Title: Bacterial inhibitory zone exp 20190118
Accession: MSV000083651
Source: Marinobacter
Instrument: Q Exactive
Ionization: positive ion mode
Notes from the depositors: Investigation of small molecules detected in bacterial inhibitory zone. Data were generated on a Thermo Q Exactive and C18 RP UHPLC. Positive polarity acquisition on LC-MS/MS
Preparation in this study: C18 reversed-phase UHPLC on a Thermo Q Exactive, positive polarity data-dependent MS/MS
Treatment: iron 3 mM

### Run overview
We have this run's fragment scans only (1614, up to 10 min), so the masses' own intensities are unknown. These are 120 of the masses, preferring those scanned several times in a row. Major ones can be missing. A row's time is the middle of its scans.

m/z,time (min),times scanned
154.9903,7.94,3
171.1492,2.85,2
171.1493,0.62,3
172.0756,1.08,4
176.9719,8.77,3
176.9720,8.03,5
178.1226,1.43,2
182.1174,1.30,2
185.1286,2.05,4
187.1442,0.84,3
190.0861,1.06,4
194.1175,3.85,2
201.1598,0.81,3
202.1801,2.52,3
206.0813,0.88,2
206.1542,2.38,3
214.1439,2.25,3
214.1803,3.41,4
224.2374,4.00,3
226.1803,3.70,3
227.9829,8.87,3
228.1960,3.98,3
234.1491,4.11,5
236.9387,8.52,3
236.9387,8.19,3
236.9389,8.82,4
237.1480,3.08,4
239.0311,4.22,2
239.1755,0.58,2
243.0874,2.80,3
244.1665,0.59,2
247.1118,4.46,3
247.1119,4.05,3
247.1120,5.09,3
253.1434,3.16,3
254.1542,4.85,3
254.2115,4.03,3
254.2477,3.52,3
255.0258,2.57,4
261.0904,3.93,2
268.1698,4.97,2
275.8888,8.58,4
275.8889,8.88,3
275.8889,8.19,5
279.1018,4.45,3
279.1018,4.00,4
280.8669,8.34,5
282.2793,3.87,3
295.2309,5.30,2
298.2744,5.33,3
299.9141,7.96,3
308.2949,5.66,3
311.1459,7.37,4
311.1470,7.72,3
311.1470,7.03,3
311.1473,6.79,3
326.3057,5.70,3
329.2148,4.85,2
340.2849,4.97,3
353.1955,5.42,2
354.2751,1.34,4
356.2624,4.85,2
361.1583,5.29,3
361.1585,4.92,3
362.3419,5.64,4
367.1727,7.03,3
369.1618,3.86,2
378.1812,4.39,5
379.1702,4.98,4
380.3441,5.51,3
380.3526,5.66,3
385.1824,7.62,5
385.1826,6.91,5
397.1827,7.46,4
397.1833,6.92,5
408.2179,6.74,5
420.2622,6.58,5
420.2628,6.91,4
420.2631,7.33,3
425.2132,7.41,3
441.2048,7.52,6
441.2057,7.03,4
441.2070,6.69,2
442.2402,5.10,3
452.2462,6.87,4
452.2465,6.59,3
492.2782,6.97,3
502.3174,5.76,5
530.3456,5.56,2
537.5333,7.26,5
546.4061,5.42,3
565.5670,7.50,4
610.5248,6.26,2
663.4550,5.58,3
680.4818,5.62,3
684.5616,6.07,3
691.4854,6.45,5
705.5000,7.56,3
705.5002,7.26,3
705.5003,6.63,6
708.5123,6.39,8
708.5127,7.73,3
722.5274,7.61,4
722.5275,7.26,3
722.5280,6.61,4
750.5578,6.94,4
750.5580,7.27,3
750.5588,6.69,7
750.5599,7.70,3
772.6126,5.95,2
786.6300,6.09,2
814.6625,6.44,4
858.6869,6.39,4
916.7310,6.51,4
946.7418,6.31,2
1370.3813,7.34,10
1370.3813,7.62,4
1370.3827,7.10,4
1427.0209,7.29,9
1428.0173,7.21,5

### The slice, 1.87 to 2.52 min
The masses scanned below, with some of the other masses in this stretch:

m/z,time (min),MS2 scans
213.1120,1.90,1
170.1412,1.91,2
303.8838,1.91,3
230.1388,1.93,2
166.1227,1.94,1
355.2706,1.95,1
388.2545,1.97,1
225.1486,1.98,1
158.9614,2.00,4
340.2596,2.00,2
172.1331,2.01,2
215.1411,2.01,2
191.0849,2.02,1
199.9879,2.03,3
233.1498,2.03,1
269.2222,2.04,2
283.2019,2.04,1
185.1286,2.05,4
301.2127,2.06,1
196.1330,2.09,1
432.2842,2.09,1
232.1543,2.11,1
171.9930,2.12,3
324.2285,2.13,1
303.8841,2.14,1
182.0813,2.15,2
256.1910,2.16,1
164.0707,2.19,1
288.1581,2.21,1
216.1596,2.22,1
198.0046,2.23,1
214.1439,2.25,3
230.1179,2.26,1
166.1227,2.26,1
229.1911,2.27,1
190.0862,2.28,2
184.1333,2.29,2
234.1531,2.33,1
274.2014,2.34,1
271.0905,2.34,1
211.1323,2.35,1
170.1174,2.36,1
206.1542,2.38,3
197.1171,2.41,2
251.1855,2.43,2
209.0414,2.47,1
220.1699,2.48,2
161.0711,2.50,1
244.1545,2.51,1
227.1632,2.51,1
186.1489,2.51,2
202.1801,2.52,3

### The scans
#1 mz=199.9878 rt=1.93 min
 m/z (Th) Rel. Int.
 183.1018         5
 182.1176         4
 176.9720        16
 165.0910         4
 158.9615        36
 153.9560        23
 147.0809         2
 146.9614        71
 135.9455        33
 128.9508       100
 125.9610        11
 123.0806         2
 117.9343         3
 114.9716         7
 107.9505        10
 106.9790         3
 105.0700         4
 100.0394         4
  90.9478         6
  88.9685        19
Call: Reads as inorganic or metal-containing ion.

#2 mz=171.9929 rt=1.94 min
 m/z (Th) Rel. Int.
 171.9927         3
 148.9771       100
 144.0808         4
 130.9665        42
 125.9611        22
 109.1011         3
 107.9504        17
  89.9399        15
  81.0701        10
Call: Reads as inorganic or metal-containing ion.

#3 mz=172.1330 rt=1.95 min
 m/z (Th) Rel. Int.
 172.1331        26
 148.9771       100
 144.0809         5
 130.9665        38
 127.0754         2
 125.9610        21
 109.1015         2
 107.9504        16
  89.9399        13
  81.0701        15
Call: Composition C9H18NO2+; not identified further. Some main peaks are unassigned, so the spectrum may be mixed.

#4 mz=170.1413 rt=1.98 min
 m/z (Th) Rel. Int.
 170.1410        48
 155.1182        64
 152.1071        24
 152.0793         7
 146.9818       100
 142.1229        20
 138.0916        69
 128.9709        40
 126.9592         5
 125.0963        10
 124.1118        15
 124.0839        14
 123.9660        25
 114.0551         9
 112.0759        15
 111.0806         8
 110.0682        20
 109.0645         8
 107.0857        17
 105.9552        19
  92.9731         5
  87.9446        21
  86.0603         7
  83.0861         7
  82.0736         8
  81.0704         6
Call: Small ions: 155.1182 C8H15N2O+, 142.1229 C8H16NO+, 125.0963 C8H13O+, 124.1118 C8H14N+, 112.0759 C6H10NO+, 111.0806 C7H11O+.

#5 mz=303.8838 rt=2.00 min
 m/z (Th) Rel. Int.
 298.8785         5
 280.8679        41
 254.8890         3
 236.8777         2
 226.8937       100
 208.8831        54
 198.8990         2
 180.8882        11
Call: Reads as inorganic or metal-containing ion.

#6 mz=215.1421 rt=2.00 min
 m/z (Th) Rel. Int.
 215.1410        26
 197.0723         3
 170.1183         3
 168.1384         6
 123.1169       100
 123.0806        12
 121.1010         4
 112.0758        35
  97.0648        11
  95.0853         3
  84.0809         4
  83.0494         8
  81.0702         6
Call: Small ions: 123.1169 C9H15+, 97.0648 C6H9O+, 83.0494 C5H7O+, 81.0702 C6H9+.

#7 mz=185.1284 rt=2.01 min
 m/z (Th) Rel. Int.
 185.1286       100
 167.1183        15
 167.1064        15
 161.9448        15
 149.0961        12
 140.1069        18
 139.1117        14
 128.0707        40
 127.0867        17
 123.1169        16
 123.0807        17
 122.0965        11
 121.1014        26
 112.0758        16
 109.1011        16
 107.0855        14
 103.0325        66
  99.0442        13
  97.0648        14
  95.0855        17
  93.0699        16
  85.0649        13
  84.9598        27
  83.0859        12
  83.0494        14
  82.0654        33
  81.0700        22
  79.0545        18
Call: Best ion formula, uncertain: C9H17N2O2+.
Annotated peaks: 185.1286: precursor; 167.1183: C9H15N2O+ loss of H2O; 140.1069: C8H14NO+ loss of CH3NO; 128.0707: C6H10NO2+ loss of C3H7N; 127.0867: C6H11N2O+ loss of C3H6O; 122.0965: C8H12N+ loss of CH5NO2; 112.0758: C6H10NO+ loss of C3H7NO; 109.1011: C8H13+ loss of CH4N2O2; 107.0855: C8H11+ loss of CH6N2O2; 99.0442: C5H7O2+ loss of C4H10N2; 97.0648: C6H9O+ loss of C3H8N2O; 95.0855: C7H11+ loss of C2H6N2O2; 93.0699: C7H9+ loss of C2H8N2O2; 85.0649: C5H9O+; 83.0859: C6H11+; 83.0494: C5H7O+; 82.0654: C5H8N+; 81.0700: C6H9+; 79.0545: C6H7+

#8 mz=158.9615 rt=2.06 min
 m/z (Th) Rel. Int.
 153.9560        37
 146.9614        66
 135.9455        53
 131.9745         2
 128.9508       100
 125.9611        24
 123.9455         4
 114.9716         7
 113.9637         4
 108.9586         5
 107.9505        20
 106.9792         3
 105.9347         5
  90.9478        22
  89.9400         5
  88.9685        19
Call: Reads as salt cluster ion.

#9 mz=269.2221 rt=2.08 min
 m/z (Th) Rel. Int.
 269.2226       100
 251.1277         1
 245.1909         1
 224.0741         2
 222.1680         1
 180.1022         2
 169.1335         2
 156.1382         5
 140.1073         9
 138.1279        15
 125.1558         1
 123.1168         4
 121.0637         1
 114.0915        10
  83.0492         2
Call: Best ion formula, uncertain: C15H29N2O2+.
Annotated peaks: 269.2226: precursor; 169.1335: C9H17N2O+; 156.1382: C9H18NO+; 140.1073: C8H14NO+; 138.1279: C9H16N+; 123.1168: C9H15+; 114.0915: C6H12NO+; 83.0492: C5H7O+
Candidates for C15H28N2O2 [M+H]+, with the chance of each: 0.36 1-(1-hydroxy-2,2,6,6-tetramethylpiperidin-4-yl)azepan-2-one, CC1(C)CC(N2CCCCCC2=O)CC(C)(C)N1O; 0.09 CC1CCCC(=O)N1C1CC(C)(C)N(O)C(C)(C)C1; 0.55 none of these

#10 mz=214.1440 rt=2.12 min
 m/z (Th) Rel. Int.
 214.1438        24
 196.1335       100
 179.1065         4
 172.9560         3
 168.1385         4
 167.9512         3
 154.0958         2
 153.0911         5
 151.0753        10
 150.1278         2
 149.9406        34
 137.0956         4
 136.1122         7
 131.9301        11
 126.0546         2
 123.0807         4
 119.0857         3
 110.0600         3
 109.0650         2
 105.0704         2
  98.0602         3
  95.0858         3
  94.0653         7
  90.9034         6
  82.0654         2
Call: C11H20NO3+; most likely C11H19NO3 as [M+H]+. No structure assigned.
Annotated peaks: 214.1438: precursor; 196.1335: C11H18NO2+ loss of H2O; 153.0911: C9H13O2+ loss of C2H7NO; 151.0753: C9H11O2+; 136.1122: C9H14N+ loss of C2H6O3; 94.0653: C6H8N+

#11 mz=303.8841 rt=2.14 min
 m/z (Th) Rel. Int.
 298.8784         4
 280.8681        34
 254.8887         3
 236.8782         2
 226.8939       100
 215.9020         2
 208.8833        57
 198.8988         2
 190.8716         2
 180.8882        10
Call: Reads as inorganic or metal-containing ion.

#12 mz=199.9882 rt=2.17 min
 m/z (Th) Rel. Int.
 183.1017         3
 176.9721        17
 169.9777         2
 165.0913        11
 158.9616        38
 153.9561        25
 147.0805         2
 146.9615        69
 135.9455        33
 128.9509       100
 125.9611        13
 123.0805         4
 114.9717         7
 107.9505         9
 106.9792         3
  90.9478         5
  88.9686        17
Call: Reads as inorganic or metal-containing ion.

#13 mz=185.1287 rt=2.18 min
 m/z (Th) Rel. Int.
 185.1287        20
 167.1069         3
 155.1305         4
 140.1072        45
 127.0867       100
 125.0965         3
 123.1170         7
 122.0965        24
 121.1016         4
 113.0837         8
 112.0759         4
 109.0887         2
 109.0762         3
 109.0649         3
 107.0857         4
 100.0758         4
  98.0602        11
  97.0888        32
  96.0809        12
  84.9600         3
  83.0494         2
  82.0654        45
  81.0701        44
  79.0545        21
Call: C9H17N2O2+; most likely C9H16N2O2 as [M+H]+. No structure assigned.
Annotated peaks: 185.1287: precursor; 140.1072: C8H14NO+ loss of CH3NO; 127.0867: C6H11N2O+ loss of C3H6O; 122.0965: C8H12N+ loss of CH5NO2; 98.0602: C5H8NO+ loss of C4H9NO; 96.0809: C6H10N+ loss of C3H7NO2; 82.0654: C5H8N+; 81.0701: C6H9+; 79.0545: C6H7+

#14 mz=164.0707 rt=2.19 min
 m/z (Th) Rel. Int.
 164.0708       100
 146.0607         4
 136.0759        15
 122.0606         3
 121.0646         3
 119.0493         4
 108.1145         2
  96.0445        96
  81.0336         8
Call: Composition C9H10NO2+; not identified further.
Annotated peaks: 164.0708: precursor; 146.0607: C9H8NO+ loss of H2O; 136.0759: C8H10NO+ loss of CO; 119.0493: C8H7O+ loss of CH3NO; 96.0445: C5H6NO+ loss of C4H4O; 81.0336: C5H5O+ loss of C4H5NO

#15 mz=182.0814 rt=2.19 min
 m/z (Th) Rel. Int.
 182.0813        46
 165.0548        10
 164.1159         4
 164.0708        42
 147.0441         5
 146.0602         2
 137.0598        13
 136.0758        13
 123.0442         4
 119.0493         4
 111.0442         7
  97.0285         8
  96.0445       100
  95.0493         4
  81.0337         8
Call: Composition C9H12NO3+; not identified further.
Annotated peaks: 182.0813: precursor; 165.0548: C9H9O3+ loss of NH3; 164.0708: C9H10NO2+ loss of H2O; 147.0441: C9H7O2+ loss of H2O + NH3; 137.0598: C8H9O2+ loss of CH3NO; 136.0758: C8H10NO+ loss of CH2O2; 123.0442: C7H7O2+ loss of C2H5NO; 111.0442: C6H7O2+ loss of C3H5NO; 97.0285: C5H5O2+ loss of C4H7NO; 96.0445: C5H6NO+ loss of C4H6O2; 95.0493: C6H7O+ loss of C3H5NO2; 81.0337: C5H5O+

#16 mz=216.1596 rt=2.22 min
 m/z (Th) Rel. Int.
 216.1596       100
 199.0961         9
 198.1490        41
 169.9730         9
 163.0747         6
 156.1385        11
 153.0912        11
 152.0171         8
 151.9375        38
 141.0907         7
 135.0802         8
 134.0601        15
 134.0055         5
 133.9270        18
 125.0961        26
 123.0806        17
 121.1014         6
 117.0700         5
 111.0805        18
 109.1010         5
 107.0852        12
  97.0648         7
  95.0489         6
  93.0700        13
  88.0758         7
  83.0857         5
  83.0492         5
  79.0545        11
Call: Composition C11H22NO3+; not identified further.
Annotated peaks: 216.1596: precursor; 198.1490: C11H20NO2+ loss of H2O; 156.1385: C9H18NO+ loss of C2H4O2; 153.0912: C9H13O2+; 141.0907: C8H13O2+ loss of C3H9NO; 135.0802: C9H11O+; 125.0961: C8H13O+ loss of C3H9NO2; 121.1014: C9H13+; 117.0700: C9H9+; 111.0805: C7H11O+; 109.1010: C8H13+; 107.0852: C8H11+; 97.0648: C6H9O+; 95.0489: C6H7O+; 93.0700: C7H9+; 83.0857: C6H11+; 83.0492: C5H7O+; 79.0545: C6H7+

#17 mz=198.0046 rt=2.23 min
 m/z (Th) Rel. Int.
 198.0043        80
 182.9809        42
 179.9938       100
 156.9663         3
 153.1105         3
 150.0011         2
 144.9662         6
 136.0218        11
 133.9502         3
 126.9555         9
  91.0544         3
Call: C8H8NOS2+; most likely C8H7NOS2 as [M+H]+. No structure assigned.
Annotated peaks: 198.0043: precursor; 182.9809: C7H5NOS2+•; 179.9938: C8H6NS2+ loss of H2O; 136.0218: C7H6NS+ loss of CH2OS
Candidates for C8H7NOS2 [M+H]+, with the chance of each: 0.20 2-methylsulfinyl-1,3-benzothiazole, CS(=O)c1nc2ccccc2s1 (in silico); 0.80 none of these

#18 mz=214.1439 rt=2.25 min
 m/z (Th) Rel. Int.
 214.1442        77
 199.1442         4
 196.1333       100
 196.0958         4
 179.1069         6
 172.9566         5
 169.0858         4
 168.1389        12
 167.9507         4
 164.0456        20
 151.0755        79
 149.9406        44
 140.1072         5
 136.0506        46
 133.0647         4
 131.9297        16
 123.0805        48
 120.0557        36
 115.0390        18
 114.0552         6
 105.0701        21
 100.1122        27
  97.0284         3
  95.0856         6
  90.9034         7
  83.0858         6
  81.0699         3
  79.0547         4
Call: Composition C11H20NO3+; not identified further.
Annotated peaks: 214.1442: precursor; 196.1333: C11H18NO2+ loss of H2O; 179.1069: C11H15O2+ loss of H2O + NH3; 168.1389: C10H18NO+ loss of CH2O2; 151.0755: C9H11O2+; 140.1072: C8H14NO+ loss of C3H6O2; 133.0647: C9H9O+; 115.0390: C5H7O3+ loss of C6H13N; 114.0552: C5H8NO2+; 105.0701: C8H9+; 100.1122: C6H14N+; 95.0856: C7H11+; 83.0858: C6H11+

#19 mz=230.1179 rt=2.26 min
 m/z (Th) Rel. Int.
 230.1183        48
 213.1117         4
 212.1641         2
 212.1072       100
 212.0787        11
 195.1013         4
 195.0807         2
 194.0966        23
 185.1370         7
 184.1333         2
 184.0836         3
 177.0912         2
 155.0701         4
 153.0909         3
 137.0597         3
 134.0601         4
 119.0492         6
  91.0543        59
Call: C14H16NO2+; most likely C14H15NO2 as [M+H]+. No structure assigned.
Annotated peaks: 230.1183: precursor; 212.1072: C14H14NO+ loss of H2O; 194.0966: C14H12N+ loss of 2 H2O; 119.0492: C8H7O+; 91.0543: C7H7+

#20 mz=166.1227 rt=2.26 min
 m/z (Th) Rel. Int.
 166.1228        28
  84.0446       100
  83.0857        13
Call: Composition C10H16NO+; not identified further.
Annotated peaks: 166.1228: precursor; 84.0446: C4H6NO+ loss of C6H10; 83.0857: C6H11+ loss of C4H5NO

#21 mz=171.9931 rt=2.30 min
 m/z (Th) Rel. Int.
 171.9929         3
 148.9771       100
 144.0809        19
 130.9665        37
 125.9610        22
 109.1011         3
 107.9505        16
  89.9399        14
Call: Reads as inorganic or metal-containing ion.

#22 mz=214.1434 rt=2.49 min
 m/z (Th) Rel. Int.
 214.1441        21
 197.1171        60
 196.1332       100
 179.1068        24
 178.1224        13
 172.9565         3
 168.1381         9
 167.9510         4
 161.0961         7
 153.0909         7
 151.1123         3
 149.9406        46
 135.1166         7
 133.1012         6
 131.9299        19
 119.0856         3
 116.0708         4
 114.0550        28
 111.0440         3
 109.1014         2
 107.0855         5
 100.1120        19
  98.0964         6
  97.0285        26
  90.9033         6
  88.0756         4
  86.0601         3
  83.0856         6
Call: C11H20NO3+; most likely C11H19NO3 as [M+H]+. No structure assigned. Class: Fatty Acyls.
Annotated peaks: 214.1441: precursor; 197.1171: C11H17O3+ loss of NH3; 196.1332: C11H18NO2+ loss of H2O; 179.1068: C11H15O2+ loss of H2O + NH3; 178.1224: C11H16NO+ loss of 2 H2O; 168.1381: C10H18NO+ loss of CH2O2; 161.0961: C11H13O+ loss of 2 H2O + NH3; 153.0909: C9H13O2+ loss of C2H7NO; 135.1166: C10H15+ loss of CH5NO3; 133.1012: C10H13+; 114.0550: C5H8NO2+; 107.0855: C8H11+; 100.1120: C6H14N+; 98.0964: C6H12N+; 97.0285: C5H5O2+; 83.0856: C6H11+
Candidates for C11H19NO3 [M+H]+, with the chance of each: 0.11 5-(cyclohexylamino)-5-oxopentanoic acid, O=C(O)CCCC(=O)NC1CCCCC1 (in silico); 0.89 none of these

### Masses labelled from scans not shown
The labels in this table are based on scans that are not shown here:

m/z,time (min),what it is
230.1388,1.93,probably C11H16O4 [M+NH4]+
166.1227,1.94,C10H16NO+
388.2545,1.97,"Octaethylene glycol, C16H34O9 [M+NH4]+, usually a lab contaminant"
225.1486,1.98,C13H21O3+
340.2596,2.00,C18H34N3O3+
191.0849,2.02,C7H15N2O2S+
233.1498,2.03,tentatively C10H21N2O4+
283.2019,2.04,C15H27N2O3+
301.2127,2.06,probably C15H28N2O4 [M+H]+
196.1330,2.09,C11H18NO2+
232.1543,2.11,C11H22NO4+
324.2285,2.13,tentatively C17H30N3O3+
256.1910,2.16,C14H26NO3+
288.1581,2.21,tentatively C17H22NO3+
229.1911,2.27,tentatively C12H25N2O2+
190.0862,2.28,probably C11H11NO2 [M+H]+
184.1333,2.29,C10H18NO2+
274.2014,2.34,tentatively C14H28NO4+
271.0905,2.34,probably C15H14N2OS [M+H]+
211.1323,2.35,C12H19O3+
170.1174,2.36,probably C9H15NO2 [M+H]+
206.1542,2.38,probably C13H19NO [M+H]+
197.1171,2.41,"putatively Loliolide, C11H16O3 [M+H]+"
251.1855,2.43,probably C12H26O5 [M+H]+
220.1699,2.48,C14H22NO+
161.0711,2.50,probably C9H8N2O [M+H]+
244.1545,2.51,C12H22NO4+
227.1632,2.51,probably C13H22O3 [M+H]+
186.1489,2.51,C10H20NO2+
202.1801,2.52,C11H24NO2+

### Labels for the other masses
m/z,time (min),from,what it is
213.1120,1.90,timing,probably [M+H]+ of the molecule that gives 230.1388 (C11H16O4)
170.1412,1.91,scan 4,unassigned
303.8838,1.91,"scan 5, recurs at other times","probably an inorganic or metal-containing ion (perhaps background, or a peak's tail)"
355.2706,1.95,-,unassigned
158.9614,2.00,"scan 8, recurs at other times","probably a salt cluster ion (perhaps background, or a peak's tail)"
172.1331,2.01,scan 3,probably C9H18NO2+ (the spectrum may be mixed)
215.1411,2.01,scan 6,unassigned
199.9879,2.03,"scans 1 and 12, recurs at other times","probably an inorganic or metal-containing ion (perhaps background, or a peak's tail)"
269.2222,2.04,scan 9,tentatively C15H29N2O2+
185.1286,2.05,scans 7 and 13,probably C9H16N2O2 [M+H]+
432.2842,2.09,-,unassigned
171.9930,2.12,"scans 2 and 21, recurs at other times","probably an inorganic or metal-containing ion (perhaps background, or a peak's tail)"
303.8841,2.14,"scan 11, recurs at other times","probably an inorganic or metal-containing ion (perhaps background, or a peak's tail)"
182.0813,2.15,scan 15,C9H12NO3+
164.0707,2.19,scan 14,C9H10NO2+
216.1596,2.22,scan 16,C11H22NO3+
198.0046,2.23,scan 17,probably C8H7NOS2 [M+H]+
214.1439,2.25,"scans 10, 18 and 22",probably C11H19NO3 [M+H]+
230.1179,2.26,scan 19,probably C14H15NO2 [M+H]+
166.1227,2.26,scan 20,C10H16NO+
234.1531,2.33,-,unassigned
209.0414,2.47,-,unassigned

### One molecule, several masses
- At 1.93 min, 2 masses probably come from one molecule, C11H16O4: 230.1388 [M+NH4]+ and 213.1120 [M+H]+.